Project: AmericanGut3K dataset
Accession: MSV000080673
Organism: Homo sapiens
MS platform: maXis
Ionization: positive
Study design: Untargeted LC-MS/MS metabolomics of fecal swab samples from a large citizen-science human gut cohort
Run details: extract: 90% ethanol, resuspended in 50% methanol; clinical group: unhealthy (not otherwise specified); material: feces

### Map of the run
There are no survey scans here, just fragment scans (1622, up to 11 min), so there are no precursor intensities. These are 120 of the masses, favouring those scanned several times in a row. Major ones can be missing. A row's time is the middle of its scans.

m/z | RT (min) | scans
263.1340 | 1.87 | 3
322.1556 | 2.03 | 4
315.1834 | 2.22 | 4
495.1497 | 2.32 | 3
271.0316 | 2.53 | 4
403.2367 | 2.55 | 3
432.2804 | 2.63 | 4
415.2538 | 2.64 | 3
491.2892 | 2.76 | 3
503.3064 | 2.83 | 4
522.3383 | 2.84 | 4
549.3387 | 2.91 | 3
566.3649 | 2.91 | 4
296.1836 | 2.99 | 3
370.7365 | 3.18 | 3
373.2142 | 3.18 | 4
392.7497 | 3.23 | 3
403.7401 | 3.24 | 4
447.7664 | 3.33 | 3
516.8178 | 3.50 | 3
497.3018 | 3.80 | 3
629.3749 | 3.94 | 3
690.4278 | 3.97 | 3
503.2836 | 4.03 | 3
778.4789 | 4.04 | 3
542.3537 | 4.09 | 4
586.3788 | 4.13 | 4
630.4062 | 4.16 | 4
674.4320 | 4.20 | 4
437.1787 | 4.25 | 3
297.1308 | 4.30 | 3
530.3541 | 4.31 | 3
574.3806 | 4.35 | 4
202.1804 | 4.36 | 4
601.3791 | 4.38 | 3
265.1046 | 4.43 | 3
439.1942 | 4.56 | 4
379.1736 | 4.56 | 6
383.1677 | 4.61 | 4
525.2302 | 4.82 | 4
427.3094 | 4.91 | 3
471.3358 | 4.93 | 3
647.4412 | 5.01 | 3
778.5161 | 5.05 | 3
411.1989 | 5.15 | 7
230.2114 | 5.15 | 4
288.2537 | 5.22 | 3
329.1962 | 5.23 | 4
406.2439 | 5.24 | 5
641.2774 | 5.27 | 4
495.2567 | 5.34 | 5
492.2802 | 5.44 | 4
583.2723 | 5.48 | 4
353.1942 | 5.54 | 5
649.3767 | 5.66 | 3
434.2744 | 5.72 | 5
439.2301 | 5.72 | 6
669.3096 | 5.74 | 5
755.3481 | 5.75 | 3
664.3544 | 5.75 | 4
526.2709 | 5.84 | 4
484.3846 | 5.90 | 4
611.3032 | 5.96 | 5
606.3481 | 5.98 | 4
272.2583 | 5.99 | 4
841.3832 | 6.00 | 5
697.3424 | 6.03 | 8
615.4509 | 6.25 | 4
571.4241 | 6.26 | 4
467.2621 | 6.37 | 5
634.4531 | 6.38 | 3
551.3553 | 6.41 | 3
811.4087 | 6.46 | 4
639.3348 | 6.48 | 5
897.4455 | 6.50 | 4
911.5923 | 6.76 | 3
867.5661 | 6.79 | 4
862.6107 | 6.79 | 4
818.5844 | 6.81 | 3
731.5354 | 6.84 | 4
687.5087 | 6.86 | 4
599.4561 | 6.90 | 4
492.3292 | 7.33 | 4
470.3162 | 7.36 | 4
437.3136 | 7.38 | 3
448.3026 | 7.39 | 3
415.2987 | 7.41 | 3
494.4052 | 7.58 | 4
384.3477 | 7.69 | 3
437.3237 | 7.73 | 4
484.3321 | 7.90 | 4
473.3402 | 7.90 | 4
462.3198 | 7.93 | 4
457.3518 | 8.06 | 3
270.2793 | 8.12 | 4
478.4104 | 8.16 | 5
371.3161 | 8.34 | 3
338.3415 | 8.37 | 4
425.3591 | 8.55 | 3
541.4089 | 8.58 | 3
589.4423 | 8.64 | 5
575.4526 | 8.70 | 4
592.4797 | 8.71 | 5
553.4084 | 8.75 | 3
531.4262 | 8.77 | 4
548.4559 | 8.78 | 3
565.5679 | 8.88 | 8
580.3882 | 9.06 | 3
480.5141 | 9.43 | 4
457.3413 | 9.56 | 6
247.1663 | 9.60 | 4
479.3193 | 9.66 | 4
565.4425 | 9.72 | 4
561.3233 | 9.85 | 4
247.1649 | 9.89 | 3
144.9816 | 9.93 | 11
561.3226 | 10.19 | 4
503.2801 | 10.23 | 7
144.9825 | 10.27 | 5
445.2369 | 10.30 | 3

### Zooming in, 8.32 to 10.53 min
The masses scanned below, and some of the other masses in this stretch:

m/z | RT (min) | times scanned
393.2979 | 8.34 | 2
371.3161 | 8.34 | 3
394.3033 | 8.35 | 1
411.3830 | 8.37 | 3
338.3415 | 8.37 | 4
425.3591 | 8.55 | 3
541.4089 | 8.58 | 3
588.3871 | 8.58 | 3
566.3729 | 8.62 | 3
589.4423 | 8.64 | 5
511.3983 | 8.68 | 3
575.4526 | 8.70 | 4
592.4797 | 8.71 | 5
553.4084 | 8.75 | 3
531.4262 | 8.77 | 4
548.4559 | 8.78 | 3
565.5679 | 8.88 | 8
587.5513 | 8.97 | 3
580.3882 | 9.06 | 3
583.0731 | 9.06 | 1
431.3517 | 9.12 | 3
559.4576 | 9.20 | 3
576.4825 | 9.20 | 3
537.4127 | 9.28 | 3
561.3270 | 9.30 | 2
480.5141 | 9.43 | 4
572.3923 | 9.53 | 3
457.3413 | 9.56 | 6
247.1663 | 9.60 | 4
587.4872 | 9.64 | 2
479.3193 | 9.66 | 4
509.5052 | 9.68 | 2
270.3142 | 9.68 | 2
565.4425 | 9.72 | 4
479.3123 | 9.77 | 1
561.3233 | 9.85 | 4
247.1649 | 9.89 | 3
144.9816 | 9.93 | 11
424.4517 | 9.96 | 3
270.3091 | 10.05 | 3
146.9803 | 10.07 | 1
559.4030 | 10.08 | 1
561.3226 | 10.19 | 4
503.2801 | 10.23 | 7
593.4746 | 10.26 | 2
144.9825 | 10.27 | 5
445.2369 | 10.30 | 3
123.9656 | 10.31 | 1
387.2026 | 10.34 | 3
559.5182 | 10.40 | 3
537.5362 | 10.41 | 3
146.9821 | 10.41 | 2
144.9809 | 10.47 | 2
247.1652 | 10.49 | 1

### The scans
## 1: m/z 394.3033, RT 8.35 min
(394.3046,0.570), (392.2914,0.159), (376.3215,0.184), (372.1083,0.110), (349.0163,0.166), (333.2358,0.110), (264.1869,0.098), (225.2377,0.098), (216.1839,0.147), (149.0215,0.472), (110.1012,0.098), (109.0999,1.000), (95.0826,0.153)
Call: Best ion formula, uncertain: C24H41O4+. What was isolated is the M+1 isotope of that ion.

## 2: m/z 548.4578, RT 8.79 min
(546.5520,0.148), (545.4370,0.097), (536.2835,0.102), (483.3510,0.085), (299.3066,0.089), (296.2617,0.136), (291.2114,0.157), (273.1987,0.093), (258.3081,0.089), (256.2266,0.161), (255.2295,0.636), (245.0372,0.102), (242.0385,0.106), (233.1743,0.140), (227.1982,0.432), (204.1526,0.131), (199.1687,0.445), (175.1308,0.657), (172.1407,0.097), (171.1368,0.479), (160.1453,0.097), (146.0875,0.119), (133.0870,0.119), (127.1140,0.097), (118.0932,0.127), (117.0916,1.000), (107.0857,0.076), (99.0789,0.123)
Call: Fragments with one fitting formula: 117.0916 C6H13O2+, 107.0857 C8H11+.

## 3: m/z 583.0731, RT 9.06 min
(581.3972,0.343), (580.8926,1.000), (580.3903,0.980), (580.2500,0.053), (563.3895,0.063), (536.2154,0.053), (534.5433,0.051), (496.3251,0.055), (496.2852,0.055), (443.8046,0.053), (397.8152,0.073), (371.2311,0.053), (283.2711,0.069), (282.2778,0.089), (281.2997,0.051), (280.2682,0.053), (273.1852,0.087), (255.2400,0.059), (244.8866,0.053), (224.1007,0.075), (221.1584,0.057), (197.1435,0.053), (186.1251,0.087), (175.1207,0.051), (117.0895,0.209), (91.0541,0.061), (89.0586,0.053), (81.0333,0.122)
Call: Fragments with one fitting formula: 91.0541 C7H7+, 89.0586 C4H9O2+.

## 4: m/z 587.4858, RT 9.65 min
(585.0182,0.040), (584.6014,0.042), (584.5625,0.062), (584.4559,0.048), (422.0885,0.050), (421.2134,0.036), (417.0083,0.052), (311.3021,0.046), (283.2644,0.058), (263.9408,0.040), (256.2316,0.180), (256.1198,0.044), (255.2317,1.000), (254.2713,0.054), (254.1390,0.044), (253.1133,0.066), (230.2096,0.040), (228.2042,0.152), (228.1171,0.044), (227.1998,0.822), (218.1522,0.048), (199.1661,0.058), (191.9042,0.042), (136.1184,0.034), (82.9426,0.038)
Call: Best ion formula, uncertain: C34H67O7+. A better scan would help confirm this. (p = 0.86).
Annotated peaks:
- 255.2317 C16H31O2+
- 227.1998 C14H27O2+

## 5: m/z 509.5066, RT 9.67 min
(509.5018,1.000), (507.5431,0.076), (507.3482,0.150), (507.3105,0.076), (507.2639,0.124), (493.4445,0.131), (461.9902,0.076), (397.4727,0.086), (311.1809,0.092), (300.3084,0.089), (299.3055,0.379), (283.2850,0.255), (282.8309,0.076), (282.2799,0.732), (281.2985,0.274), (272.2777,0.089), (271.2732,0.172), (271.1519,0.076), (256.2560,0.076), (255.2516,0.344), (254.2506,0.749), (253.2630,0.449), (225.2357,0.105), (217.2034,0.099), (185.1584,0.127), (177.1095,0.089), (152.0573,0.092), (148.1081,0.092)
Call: Best ion formula, uncertain: C32H65N2O2+. A better scan would help confirm this.

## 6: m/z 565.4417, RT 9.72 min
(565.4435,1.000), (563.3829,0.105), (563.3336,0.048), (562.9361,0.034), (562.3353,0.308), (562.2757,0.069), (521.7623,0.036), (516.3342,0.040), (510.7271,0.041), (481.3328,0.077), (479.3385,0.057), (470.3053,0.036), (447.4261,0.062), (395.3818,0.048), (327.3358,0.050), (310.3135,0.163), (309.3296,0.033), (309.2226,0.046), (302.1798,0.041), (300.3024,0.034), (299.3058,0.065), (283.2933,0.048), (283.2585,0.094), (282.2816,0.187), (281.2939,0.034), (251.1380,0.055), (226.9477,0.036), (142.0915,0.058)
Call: Best ion formula, uncertain: C32H62NaO6+. This ion alone may not settle the call.

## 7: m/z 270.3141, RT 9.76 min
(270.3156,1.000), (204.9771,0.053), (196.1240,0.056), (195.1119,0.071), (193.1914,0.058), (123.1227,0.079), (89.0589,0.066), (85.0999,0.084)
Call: Best ion formula, uncertain: C18H40N+.

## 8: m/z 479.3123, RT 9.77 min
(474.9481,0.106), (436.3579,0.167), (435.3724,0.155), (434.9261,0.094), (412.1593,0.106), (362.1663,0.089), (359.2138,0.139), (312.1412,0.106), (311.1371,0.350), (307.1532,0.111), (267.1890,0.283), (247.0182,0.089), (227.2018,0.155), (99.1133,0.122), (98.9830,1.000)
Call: Best ion formula, uncertain: C24H48O7P+. A better scan would help confirm this.

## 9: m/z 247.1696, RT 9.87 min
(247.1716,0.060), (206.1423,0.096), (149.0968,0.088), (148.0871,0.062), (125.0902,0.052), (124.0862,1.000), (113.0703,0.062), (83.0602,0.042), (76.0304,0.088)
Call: Best ion formula, uncertain: C16H23O2+. A better scan would help confirm this. Much of the strong signal is not assigned to this ion.

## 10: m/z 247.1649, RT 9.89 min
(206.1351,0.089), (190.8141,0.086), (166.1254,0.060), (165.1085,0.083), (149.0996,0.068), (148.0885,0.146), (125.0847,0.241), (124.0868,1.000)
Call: Best ion formula, uncertain: C12H19N6+. A better scan would help confirm this. (p = 0.54).
Annotated peaks:
- 124.0868 C6H10N3+

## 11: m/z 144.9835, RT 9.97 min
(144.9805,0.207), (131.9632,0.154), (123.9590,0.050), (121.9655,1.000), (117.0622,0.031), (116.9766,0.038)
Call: Best ion formula, uncertain: C5H2N2NaS+. A better scan would help confirm this. Much of the strong signal is not assigned to this ion.

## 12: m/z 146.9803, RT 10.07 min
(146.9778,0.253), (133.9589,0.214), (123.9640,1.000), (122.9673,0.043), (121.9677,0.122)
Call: Reads as inorganic or metal-containing ion. (p = 0.80)

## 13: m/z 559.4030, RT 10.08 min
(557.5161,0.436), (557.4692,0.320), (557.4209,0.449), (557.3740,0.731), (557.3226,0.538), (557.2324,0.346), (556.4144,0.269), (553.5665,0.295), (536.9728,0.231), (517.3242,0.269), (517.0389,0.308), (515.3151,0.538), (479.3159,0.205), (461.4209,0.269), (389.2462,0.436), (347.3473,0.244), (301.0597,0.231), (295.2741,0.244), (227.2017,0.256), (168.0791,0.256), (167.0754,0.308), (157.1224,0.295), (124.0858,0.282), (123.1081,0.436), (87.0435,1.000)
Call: Fragments with one fitting formula: 157.1224 C9H17O2+, 87.0435 C4H7O2+.

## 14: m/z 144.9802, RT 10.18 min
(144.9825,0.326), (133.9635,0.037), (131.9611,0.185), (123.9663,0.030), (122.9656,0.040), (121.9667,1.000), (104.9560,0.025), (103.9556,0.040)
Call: Reads as inorganic or metal-containing ion. (p = 0.80)

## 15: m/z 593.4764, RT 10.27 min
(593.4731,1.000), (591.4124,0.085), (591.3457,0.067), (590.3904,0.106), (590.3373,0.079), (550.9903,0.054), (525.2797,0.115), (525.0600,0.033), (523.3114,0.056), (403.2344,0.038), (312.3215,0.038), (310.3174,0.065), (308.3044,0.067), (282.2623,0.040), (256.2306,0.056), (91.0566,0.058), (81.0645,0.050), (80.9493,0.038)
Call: Best ion formula, uncertain: C36H65O6+. A better scan would help confirm this.

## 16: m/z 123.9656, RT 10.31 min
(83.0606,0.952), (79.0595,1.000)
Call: Reads as inorganic or metal-containing ion. A better scan would help confirm this. (p = 0.68)

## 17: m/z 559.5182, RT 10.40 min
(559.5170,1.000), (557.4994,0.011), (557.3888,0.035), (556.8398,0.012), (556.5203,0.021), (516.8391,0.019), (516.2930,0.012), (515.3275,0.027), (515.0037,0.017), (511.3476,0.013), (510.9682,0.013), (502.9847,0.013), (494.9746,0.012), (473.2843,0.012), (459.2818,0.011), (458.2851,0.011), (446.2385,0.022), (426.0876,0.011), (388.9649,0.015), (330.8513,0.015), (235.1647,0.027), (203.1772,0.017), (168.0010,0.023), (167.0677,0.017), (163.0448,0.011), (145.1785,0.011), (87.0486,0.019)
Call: Best ion formula, uncertain: C34H68N2NaO2+. This ion alone may not settle the call.

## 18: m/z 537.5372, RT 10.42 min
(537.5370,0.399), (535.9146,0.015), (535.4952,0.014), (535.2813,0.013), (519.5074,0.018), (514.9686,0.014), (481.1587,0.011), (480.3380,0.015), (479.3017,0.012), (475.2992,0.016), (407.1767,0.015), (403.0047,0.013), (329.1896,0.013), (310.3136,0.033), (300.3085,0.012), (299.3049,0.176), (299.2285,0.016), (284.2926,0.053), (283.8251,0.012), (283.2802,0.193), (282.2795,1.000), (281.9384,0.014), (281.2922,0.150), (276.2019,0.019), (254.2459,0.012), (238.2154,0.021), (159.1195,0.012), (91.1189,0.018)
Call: Tentatively N-[2-(hexadecanoylamino)ethyl]hexadecanamide, CCCCCCCCCCCCCCCC(=O)NCCNC(=O)CCCCCCCCCCCCCCC or a related isomer (C34H68N2O2, [M+H]+). (p = 0.59). Likely class: Fatty Acyls. A better scan would help confirm this.
Annotated peaks:
- 537.5370 C34H69N2O2+ (precursor)
- 299.3049 C18H39N2O+
- 284.2926 C18H38NO+
- 282.2795 C18H36NO+

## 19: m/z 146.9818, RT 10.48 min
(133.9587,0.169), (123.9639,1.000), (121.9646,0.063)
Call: Reads as inorganic or metal-containing ion. (p = 0.80)

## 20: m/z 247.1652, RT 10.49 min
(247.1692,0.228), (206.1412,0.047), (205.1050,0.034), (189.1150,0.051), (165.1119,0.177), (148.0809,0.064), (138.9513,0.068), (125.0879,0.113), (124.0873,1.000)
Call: Ion formula C12H19N6+; adduct and structure open. A better scan would help confirm this. (p = 0.94).
Annotated peaks:
- 124.0873 C6H10N3+

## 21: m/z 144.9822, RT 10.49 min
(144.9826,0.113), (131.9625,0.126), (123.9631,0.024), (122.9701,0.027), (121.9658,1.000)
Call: Reads as inorganic or metal-containing ion. (p = 0.80)

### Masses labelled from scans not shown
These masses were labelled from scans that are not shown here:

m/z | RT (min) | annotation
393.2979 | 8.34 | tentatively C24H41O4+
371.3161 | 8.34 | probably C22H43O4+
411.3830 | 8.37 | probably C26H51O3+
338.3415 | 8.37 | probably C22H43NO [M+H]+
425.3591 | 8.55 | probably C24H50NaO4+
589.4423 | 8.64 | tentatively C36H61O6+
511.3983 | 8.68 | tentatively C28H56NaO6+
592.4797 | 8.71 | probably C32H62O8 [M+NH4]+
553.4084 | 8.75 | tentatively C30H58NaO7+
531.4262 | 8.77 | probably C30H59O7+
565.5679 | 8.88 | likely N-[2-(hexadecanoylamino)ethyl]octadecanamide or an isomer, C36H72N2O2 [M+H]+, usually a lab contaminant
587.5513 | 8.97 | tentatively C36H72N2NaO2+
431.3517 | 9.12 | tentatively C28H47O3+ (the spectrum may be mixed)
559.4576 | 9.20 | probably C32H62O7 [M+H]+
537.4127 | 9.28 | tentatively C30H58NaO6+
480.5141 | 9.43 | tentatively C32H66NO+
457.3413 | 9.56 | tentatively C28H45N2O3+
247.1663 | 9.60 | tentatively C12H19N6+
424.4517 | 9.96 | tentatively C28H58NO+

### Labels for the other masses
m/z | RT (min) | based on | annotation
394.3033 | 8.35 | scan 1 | perhaps an isotope peak of C24H41O4+
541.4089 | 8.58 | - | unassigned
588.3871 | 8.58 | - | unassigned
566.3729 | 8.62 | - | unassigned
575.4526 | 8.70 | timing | probably [M+H]+ of the molecule that gives 592.4797 (C32H62O8)
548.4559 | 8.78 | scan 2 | unassigned
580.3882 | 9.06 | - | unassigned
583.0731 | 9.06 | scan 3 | unassigned
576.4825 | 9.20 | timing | probably [M+NH4]+ of the molecule that gives 559.4576 (C32H62O7)
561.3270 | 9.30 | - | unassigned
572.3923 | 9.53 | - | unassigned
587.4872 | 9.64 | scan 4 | tentatively C34H67O7+
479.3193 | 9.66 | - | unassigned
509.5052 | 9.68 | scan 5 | tentatively C32H65N2O2+
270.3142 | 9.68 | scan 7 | tentatively C18H40N+
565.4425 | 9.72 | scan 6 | tentatively C32H62NaO6+
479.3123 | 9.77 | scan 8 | tentatively C24H48O7P+
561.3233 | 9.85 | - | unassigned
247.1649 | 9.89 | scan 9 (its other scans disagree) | tentatively C16H23O2+ (the spectrum may be mixed)
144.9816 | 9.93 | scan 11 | tentatively C5H2N2NaS+ (the spectrum may be mixed)
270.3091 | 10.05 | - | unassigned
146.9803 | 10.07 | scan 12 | probably an inorganic or metal-containing ion
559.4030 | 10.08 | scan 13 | unassigned
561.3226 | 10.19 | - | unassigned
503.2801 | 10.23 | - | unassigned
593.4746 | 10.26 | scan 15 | tentatively C36H65O6+
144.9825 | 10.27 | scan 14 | probably an inorganic or metal-containing ion
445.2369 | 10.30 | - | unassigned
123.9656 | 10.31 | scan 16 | probably an inorganic or metal-containing ion
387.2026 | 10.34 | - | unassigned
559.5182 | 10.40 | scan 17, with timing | probably [M+Na]+ of the molecule that gives 537.5362 (tentatively N-[2-(hexadecanoylamino)ethyl]hexadecanamide or an isomer), usually a lab contaminant
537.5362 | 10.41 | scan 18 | tentatively N-[2-(hexadecanoylamino)ethyl]hexadecanamide or an isomer, C34H68N2O2 [M+H]+, usually a lab contaminant
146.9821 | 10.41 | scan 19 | probably an inorganic or metal-containing ion
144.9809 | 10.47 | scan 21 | probably an inorganic or metal-containing ion
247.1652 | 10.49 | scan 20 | probably C12H19N6+

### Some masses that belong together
- At 8.71 min, 2 masses probably come from one molecule, C32H62O8: 592.4797 [M+NH4]+ and 575.4526 [M+H]+.
- At 9.20 min, 2 masses probably come from one molecule, C32H62O7: 559.4576 [M+H]+ and 576.4825 [M+NH4]+.
- At 10.41 min, 2 masses probably come from one molecule, tentatively N-[2-(hexadecanoylamino)ethyl]hexadecanamide or an isomer (C34H68N2O2), usually a lab contaminant: 537.5362 [M+H]+ and 559.5182 [M+Na]+.